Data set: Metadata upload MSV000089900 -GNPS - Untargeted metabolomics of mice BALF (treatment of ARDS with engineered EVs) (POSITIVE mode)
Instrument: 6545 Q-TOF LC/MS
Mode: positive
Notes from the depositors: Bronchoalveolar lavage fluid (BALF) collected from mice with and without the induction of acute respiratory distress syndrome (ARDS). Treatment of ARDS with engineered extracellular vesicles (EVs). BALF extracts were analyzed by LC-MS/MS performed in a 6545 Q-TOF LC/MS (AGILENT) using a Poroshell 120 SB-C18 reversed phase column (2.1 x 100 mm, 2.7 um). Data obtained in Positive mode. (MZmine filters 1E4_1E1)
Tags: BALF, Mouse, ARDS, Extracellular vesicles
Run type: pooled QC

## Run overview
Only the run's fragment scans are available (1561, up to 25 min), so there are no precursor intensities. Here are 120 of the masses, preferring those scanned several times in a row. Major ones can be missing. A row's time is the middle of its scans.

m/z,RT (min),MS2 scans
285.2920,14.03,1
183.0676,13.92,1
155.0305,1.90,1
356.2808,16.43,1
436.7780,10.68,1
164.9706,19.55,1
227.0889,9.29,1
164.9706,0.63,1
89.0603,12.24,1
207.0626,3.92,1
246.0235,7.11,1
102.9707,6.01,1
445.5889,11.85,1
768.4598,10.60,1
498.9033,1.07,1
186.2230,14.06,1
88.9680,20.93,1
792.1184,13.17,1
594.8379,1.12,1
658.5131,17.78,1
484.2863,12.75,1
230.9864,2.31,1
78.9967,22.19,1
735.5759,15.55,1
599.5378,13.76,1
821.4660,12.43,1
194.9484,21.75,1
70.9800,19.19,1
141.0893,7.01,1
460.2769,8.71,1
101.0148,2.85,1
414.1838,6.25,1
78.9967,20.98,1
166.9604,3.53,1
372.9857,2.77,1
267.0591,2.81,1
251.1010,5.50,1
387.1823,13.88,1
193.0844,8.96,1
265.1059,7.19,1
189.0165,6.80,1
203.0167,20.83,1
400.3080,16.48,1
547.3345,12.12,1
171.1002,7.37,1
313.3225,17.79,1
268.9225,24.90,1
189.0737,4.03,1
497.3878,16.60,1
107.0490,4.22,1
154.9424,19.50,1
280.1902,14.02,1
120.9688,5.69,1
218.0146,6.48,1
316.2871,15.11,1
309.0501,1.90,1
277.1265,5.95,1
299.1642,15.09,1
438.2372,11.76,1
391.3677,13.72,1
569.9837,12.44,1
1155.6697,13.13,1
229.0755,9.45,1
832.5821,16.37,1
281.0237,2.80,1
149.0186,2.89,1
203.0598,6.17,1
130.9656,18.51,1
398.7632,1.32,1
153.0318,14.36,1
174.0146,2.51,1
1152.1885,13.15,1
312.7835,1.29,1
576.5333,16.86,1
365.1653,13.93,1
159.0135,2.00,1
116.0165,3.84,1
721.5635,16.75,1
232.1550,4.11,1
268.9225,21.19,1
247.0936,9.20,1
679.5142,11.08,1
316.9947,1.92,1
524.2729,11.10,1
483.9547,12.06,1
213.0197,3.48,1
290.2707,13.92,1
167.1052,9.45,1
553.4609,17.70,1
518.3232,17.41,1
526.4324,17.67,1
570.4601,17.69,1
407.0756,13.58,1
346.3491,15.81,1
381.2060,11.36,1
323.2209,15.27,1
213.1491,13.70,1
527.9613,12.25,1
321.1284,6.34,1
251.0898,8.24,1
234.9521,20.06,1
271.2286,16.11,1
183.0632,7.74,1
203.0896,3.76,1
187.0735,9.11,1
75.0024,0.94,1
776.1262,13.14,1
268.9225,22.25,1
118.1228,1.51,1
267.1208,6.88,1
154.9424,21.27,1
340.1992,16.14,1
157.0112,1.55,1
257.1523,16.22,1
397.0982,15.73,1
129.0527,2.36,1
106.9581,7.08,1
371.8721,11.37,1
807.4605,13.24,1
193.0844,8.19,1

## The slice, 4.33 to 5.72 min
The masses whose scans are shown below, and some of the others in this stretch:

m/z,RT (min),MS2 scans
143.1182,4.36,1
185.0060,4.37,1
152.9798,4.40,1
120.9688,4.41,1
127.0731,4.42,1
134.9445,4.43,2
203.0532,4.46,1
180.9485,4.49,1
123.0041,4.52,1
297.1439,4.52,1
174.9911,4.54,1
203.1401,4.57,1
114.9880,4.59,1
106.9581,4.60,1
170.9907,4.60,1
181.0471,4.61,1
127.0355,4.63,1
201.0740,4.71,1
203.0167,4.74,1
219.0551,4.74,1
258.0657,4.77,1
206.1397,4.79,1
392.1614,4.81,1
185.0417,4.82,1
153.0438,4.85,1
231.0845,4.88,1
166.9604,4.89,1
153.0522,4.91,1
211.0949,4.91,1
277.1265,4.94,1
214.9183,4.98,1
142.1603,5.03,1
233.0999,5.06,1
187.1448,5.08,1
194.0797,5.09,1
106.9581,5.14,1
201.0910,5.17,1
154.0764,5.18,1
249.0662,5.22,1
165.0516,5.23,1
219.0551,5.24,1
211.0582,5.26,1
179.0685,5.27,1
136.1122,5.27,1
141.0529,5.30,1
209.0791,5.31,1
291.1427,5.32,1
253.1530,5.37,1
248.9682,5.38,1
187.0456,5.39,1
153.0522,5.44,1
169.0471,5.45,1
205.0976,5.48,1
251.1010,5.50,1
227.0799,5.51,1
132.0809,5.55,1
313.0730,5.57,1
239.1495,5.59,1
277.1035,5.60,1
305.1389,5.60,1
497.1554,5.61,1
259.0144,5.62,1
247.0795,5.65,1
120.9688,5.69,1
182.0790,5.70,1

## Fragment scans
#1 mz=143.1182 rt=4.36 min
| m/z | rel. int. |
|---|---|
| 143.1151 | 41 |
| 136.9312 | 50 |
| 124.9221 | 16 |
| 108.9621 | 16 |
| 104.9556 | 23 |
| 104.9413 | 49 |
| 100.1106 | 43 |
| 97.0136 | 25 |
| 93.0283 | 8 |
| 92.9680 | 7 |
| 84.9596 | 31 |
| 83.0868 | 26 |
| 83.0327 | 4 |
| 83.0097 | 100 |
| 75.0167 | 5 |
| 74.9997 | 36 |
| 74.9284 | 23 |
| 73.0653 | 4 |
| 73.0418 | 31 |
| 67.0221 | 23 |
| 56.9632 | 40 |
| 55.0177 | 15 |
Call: Ion formula probably C7H15N2O+. Much of the strong signal is not assigned to this ion.

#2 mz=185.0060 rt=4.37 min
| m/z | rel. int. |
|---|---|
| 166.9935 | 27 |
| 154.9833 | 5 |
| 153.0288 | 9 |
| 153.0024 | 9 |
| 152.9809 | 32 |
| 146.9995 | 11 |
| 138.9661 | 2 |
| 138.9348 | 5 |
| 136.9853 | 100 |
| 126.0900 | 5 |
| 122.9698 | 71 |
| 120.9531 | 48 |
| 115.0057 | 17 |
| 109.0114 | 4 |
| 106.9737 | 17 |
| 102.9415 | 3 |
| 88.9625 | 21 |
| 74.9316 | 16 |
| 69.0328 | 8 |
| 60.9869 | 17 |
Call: Likely inorganic or metal-containing ion.

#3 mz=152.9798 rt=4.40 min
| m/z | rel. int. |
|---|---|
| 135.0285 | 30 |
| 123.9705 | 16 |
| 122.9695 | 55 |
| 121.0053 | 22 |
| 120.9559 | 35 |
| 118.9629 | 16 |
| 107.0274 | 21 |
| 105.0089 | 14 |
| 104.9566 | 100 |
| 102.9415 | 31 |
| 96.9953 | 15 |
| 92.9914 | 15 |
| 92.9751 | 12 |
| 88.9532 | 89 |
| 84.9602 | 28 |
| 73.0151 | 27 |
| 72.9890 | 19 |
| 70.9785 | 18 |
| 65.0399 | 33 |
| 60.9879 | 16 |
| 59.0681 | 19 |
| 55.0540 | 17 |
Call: Likely inorganic or metal-containing ion. This scan alone may not settle the call.

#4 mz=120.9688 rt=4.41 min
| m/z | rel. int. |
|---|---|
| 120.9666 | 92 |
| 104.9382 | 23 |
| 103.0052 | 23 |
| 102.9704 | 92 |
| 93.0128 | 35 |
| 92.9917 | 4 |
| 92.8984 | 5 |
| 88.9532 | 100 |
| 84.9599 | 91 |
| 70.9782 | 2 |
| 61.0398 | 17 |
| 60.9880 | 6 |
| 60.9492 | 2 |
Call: Likely inorganic or metal-containing ion.

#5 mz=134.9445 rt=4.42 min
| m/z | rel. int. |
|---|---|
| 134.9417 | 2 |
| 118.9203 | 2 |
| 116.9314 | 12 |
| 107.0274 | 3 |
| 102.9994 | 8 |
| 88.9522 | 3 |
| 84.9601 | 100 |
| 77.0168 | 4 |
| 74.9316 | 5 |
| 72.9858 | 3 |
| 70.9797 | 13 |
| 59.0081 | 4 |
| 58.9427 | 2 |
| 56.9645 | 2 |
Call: Likely inorganic or metal-containing ion.

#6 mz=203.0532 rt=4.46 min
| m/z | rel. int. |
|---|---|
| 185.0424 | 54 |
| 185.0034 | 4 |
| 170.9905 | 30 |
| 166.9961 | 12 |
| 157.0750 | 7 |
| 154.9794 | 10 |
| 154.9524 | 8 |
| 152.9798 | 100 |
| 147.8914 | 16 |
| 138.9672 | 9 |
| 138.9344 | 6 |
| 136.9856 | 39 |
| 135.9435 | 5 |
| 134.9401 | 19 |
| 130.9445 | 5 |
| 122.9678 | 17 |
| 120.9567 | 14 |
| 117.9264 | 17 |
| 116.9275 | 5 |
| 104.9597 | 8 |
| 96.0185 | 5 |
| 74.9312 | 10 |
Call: Likely formula C6H12O6 ([M+Na]+, ion C6H12NaO6+). Much of the strong signal is not assigned to this ion.

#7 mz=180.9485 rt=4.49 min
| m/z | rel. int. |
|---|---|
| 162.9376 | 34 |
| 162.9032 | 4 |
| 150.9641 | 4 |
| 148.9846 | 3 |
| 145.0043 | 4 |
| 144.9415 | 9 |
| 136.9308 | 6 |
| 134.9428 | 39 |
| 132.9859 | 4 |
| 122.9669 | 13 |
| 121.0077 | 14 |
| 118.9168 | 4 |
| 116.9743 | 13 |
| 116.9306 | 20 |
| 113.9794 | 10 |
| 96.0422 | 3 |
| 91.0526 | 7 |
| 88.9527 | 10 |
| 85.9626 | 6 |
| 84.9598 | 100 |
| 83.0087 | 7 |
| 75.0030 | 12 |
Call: Likely inorganic or metal-containing ion.

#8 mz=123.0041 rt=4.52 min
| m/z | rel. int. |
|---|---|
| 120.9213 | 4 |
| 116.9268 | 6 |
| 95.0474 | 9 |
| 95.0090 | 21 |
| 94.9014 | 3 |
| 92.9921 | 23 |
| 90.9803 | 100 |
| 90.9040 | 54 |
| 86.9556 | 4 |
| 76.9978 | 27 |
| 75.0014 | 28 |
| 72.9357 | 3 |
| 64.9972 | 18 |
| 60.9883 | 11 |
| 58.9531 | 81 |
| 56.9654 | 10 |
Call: Mass differences fit CO to 95.0090, CH2O2 to 76.9978, CH4S to 75.0014. Formula: undetermined. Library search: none.

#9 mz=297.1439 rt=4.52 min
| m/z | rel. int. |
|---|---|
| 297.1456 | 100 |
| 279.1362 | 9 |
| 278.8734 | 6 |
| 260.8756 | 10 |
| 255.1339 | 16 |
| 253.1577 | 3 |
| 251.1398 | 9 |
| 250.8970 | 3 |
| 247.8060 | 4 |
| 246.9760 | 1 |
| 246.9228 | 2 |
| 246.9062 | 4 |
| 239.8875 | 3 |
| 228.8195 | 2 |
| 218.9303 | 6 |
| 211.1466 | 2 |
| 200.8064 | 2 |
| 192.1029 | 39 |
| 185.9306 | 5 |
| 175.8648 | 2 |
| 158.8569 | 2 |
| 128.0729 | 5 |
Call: Likely formula C14H20N2O5 ([M+H]+, ion C14H21N2O5+). This scan alone may not settle the call.
Fragment ions: 192.1029: C11H14NO2+; 251.1398: C13H19N2O3+ (loss of CH2O2); 255.1339: C12H19N2O4+ (loss of C2H2O); 279.1362: C14H19N2O4+ (loss of H2O); 297.1456: C14H21N2O5+ (precursor)
Candidates for C14H20N2O5 [M+H]+, with the chance of each: CC(=O)NC(CCCCn1cc(O)c(=O)cc1C)C(=O)O (in silico) (0.07); CC(=O)NC(CCCCn1ccc(=O)c(O)c1C)C(=O)O (in silico) (0.03); none of these (0.90)

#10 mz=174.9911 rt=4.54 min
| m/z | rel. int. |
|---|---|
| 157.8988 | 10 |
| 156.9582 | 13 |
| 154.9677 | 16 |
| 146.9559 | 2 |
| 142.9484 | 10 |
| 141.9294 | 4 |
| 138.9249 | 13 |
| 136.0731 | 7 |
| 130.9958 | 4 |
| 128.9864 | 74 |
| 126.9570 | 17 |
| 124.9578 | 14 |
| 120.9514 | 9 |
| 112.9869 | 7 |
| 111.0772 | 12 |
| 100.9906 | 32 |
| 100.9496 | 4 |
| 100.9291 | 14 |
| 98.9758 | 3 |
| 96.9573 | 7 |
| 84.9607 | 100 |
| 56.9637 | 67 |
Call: Likely inorganic or metal-containing ion.

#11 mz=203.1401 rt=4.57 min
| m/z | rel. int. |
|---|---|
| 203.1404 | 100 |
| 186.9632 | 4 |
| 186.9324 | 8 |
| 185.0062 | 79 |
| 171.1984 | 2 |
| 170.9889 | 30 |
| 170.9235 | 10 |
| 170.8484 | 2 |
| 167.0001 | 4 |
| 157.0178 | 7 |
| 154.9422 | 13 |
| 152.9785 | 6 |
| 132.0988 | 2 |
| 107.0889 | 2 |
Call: Ion formula C9H19N2O3+; adduct and structure open. This scan alone may not settle the call.

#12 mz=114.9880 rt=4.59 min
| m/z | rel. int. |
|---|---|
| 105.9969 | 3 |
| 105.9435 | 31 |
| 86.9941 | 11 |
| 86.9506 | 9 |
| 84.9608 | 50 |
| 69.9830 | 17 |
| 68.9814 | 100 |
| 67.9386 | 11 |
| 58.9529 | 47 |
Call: Likely inorganic or metal-containing ion.

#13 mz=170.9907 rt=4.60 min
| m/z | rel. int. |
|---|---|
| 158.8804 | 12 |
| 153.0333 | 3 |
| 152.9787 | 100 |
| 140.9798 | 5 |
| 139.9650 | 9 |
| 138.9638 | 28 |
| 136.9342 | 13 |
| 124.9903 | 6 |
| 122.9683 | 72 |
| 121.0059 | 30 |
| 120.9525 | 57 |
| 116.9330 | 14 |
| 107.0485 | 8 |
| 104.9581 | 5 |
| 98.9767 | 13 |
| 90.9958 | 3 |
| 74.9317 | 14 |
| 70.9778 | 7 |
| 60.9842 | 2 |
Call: Likely inorganic or metal-containing ion.

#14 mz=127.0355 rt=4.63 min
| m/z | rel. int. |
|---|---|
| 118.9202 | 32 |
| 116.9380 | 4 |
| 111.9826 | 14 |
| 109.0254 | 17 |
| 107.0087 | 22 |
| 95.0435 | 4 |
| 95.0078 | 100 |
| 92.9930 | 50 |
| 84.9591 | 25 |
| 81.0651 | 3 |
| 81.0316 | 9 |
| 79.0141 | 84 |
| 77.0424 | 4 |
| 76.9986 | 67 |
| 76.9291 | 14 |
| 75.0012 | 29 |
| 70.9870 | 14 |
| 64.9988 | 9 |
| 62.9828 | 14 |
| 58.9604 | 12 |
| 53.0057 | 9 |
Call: Probably not a sample metabolite as such: magnesium adduct ion, MgC3H7N2O2+.

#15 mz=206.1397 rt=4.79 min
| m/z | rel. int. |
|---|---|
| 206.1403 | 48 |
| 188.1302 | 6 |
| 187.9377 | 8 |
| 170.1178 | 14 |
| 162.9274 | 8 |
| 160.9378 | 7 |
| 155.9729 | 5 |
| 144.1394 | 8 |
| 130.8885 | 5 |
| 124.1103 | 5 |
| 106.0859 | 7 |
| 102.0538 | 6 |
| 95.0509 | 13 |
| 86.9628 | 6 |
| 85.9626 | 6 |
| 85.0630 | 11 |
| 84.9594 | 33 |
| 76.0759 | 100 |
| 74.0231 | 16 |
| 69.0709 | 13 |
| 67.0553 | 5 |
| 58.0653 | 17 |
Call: [M+H]+ of C9H19NO4; best candidate, uncertain: Dexpanthenol, CC(C)(CO)C(O)C(=O)NCCCO.
Fragment ions: 58.0653: C3H8N+; 67.0553: C5H7+; 69.0709: C5H9+; 74.0231: C2H4NO2+; 76.0759: C3H10NO+; 106.0859: C4H12NO2+; 144.1394: C8H18NO+ (loss of CH2O3); 170.1178: C9H16NO2+ (loss of 2 H2O); 206.1403: C9H20NO4+ (precursor)
Candidates for C9H19NO4 [M+H]+, with the chance of each: Dexpanthenol, CC(C)(CO)C(O)C(=O)NCCCO (0.56); none of these (0.44)

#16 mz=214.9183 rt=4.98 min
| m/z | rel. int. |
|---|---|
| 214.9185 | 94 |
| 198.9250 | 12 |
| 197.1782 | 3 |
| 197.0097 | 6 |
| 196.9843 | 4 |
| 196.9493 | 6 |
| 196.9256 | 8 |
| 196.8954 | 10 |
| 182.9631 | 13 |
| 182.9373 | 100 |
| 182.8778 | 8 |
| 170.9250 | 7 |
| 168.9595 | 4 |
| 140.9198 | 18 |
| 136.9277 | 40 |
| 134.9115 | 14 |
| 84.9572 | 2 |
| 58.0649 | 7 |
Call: Likely inorganic or metal-containing ion.

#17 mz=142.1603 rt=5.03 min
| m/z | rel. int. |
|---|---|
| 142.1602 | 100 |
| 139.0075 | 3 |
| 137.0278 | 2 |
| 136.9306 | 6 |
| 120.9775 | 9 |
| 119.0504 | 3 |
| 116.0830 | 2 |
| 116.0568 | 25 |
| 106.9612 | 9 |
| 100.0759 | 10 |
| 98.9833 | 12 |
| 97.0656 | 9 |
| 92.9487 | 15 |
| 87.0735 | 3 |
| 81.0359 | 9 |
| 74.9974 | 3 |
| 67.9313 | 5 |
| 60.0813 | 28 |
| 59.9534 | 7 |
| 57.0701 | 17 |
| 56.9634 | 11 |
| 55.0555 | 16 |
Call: Ion formula probably C9H20N+.

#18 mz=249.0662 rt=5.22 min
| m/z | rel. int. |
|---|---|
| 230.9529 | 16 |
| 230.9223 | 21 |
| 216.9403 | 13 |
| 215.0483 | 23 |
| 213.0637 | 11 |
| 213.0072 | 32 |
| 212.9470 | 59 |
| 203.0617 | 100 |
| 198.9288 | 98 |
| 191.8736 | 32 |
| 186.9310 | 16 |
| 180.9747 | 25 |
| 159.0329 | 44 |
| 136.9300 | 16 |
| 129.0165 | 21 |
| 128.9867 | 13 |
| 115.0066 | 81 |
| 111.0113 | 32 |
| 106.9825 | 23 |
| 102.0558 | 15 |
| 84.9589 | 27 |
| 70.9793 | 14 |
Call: Formula: undetermined. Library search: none.

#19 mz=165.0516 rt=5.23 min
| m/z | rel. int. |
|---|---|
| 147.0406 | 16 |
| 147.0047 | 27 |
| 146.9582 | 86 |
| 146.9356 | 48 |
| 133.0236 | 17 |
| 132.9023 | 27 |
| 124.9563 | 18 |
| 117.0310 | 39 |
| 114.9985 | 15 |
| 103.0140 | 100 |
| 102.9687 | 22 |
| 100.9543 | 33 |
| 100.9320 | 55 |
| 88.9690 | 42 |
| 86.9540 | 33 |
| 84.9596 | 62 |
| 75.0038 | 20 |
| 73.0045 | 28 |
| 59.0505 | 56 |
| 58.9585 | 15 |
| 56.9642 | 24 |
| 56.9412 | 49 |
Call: Mass differences fit H2O to 147.0406. Formula: undetermined. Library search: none.

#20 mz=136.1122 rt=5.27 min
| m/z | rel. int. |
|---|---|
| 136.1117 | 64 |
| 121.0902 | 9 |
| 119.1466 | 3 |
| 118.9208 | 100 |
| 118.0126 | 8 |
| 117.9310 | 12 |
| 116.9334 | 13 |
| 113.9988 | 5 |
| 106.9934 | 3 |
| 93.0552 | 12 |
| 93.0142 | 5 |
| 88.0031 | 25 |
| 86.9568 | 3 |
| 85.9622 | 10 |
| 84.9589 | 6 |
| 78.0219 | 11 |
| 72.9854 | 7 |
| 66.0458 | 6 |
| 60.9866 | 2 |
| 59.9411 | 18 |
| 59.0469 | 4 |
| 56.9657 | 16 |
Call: Ion formula probably C9H14N+. Much of the strong signal is not assigned to this ion.

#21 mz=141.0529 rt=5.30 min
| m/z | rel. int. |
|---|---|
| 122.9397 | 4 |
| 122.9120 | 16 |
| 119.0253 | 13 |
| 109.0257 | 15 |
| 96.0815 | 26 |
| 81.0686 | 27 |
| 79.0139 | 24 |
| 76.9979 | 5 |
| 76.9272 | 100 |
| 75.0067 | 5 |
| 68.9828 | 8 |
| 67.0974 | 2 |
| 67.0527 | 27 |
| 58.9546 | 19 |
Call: Mass differences fit CH4O to 109.0257, C2H2O3 to 67.0527. Formula: undetermined. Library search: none.

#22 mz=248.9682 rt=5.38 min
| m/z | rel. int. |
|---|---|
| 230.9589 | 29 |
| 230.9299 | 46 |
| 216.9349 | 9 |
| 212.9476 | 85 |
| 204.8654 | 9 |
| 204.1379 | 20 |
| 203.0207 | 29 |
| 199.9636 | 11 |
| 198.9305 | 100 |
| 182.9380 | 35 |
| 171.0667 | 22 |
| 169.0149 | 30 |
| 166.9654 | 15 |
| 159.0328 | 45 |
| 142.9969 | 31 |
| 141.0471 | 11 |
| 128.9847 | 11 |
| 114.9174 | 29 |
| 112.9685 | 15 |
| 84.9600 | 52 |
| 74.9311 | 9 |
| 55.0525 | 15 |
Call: Likely inorganic or metal-containing ion. This scan alone may not settle the call.

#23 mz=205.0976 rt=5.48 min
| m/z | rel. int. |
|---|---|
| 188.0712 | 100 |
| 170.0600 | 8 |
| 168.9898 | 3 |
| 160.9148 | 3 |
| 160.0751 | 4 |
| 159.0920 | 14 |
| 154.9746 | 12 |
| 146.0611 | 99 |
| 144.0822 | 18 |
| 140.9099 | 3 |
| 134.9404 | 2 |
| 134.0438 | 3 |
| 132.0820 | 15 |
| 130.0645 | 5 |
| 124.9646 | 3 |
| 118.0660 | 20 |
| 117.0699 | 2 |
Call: C11H12N2O2, seen as [M+H]+. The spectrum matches Tryptophan, NC(Cc1c[nH]c2ccccc12)C(=O)O (MSI level 2). Alternative with the same formula: O=C(O)CNCc1c[nH]c2ccccc12.
Fragment ions: 117.0699: C9H9+ (loss of C2H4N2O2); 118.0660: C8H8N+ (loss of C3H5NO2); 130.0645: C9H8N+ (loss of C2H5NO2); 132.0820: C9H10N+ (loss of C2H3NO2); 144.0822: C10H10N+ (loss of CH3NO2); 146.0611: C9H8NO+ (loss of C2H5NO); 159.0920: C10H11N2+ (loss of CH2O2); 160.0751: C10H10NO+ (loss of CH3NO); 170.0600: C11H8NO+ (loss of H2O + NH3); 188.0712: C11H10NO2+ (loss of NH3)

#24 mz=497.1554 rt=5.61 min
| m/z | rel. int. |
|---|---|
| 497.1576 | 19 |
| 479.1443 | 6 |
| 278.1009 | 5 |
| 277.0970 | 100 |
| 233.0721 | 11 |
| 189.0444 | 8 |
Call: Candidate ion formulas, none certain: C29H25N2O4S+ 0.33; C25H25N2O9+ 0.18. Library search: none.

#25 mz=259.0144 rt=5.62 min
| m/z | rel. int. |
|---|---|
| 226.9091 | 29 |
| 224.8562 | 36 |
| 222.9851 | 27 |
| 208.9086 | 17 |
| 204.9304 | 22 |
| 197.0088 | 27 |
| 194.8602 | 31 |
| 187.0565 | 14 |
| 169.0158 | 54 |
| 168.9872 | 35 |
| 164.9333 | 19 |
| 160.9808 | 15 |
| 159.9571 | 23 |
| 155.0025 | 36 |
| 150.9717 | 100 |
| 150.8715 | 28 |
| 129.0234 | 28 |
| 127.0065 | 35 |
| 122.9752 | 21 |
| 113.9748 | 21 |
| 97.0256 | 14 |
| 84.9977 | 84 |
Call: Candidate ion formulas, none certain: C7H7N4O5S+ 0.26. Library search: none.

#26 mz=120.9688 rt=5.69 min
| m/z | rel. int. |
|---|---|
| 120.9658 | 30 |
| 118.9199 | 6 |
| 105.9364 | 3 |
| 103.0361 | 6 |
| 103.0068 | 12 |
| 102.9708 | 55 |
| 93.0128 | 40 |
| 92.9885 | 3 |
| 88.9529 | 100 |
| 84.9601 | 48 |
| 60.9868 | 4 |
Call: Likely inorganic or metal-containing ion.

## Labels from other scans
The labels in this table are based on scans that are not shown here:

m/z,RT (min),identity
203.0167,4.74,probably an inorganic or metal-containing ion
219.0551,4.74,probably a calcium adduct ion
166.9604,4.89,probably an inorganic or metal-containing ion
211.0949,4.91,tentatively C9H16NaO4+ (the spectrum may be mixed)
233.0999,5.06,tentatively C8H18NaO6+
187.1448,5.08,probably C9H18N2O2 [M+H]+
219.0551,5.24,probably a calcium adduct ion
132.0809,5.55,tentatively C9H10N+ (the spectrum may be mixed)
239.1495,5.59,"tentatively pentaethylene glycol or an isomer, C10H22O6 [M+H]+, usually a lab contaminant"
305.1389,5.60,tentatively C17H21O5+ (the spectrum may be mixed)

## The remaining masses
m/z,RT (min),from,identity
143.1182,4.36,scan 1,tentatively C7H15N2O+ (the spectrum may be mixed)
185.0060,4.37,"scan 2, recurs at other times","probably an inorganic or metal-containing ion (perhaps background, or a peak's tail)"
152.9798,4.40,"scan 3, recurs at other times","probably an inorganic or metal-containing ion (perhaps background, or a peak's tail)"
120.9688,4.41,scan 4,probably an inorganic or metal-containing ion
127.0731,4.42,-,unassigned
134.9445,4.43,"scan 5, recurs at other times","probably an inorganic or metal-containing ion (perhaps background, or a peak's tail)"
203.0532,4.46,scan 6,probably C6H12O6 [M+Na]+ (the spectrum may be mixed)
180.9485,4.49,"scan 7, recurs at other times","probably an inorganic or metal-containing ion (perhaps background, or a peak's tail)"
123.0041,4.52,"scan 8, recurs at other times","unassigned (perhaps background, or a peak's tail)"
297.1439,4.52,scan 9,probably C14H20N2O5 [M+H]+
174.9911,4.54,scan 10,probably an inorganic or metal-containing ion
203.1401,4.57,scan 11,probably C9H19N2O3+
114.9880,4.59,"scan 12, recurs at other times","probably an inorganic or metal-containing ion (perhaps background, or a peak's tail)"
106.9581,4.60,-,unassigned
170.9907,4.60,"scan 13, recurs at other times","probably an inorganic or metal-containing ion (perhaps background, or a peak's tail)"
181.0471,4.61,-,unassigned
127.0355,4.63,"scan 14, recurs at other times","probably a magnesium adduct ion (perhaps background, or a peak's tail)"
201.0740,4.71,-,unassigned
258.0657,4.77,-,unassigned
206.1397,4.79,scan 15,"tentatively Dexpanthenol, C9H19NO4 [M+H]+"
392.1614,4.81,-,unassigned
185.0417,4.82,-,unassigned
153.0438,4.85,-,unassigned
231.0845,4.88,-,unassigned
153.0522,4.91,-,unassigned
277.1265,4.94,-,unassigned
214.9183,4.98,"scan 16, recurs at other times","probably an inorganic or metal-containing ion (perhaps background, or a peak's tail)"
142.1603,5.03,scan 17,tentatively C9H20N+
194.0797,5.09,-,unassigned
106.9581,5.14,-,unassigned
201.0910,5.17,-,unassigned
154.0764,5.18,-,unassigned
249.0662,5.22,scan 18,unassigned
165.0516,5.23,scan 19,unassigned
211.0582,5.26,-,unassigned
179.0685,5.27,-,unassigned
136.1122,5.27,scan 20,tentatively C9H14N+ (the spectrum may be mixed)
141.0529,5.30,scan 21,unassigned
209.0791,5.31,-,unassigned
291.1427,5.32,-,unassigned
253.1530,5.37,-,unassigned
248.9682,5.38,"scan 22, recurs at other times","probably an inorganic or metal-containing ion (perhaps background, or a peak's tail)"
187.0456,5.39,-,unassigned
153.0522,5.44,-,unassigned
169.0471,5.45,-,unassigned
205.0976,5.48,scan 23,"putatively Tryptophan or an isomer, C11H12N2O2 [M+H]+"
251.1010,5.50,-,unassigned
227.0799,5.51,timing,probably [M+Na]+ of the molecule that gives 205.0976 (putatively Tryptophan or an isomer)
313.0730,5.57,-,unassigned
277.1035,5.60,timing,"probably [M+K]+ of the molecule that gives 239.1495 (tentatively pentaethylene glycol or an isomer), usually a lab contaminant"
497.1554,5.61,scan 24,unassigned
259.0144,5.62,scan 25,unassigned
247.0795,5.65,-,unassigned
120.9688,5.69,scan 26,probably an inorganic or metal-containing ion
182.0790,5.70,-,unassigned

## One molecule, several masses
- At 5.48 min, 2 masses probably come from one molecule, putatively Tryptophan or an isomer (C11H12N2O2): 205.0976 [M+H]+ and 227.0799 [M+Na]+.
- At 5.59 min, 2 masses probably come from one molecule, tentatively pentaethylene glycol or an isomer (C10H22O6), usually a lab contaminant: 239.1495 [M+H]+ and 277.1035 [M+K]+.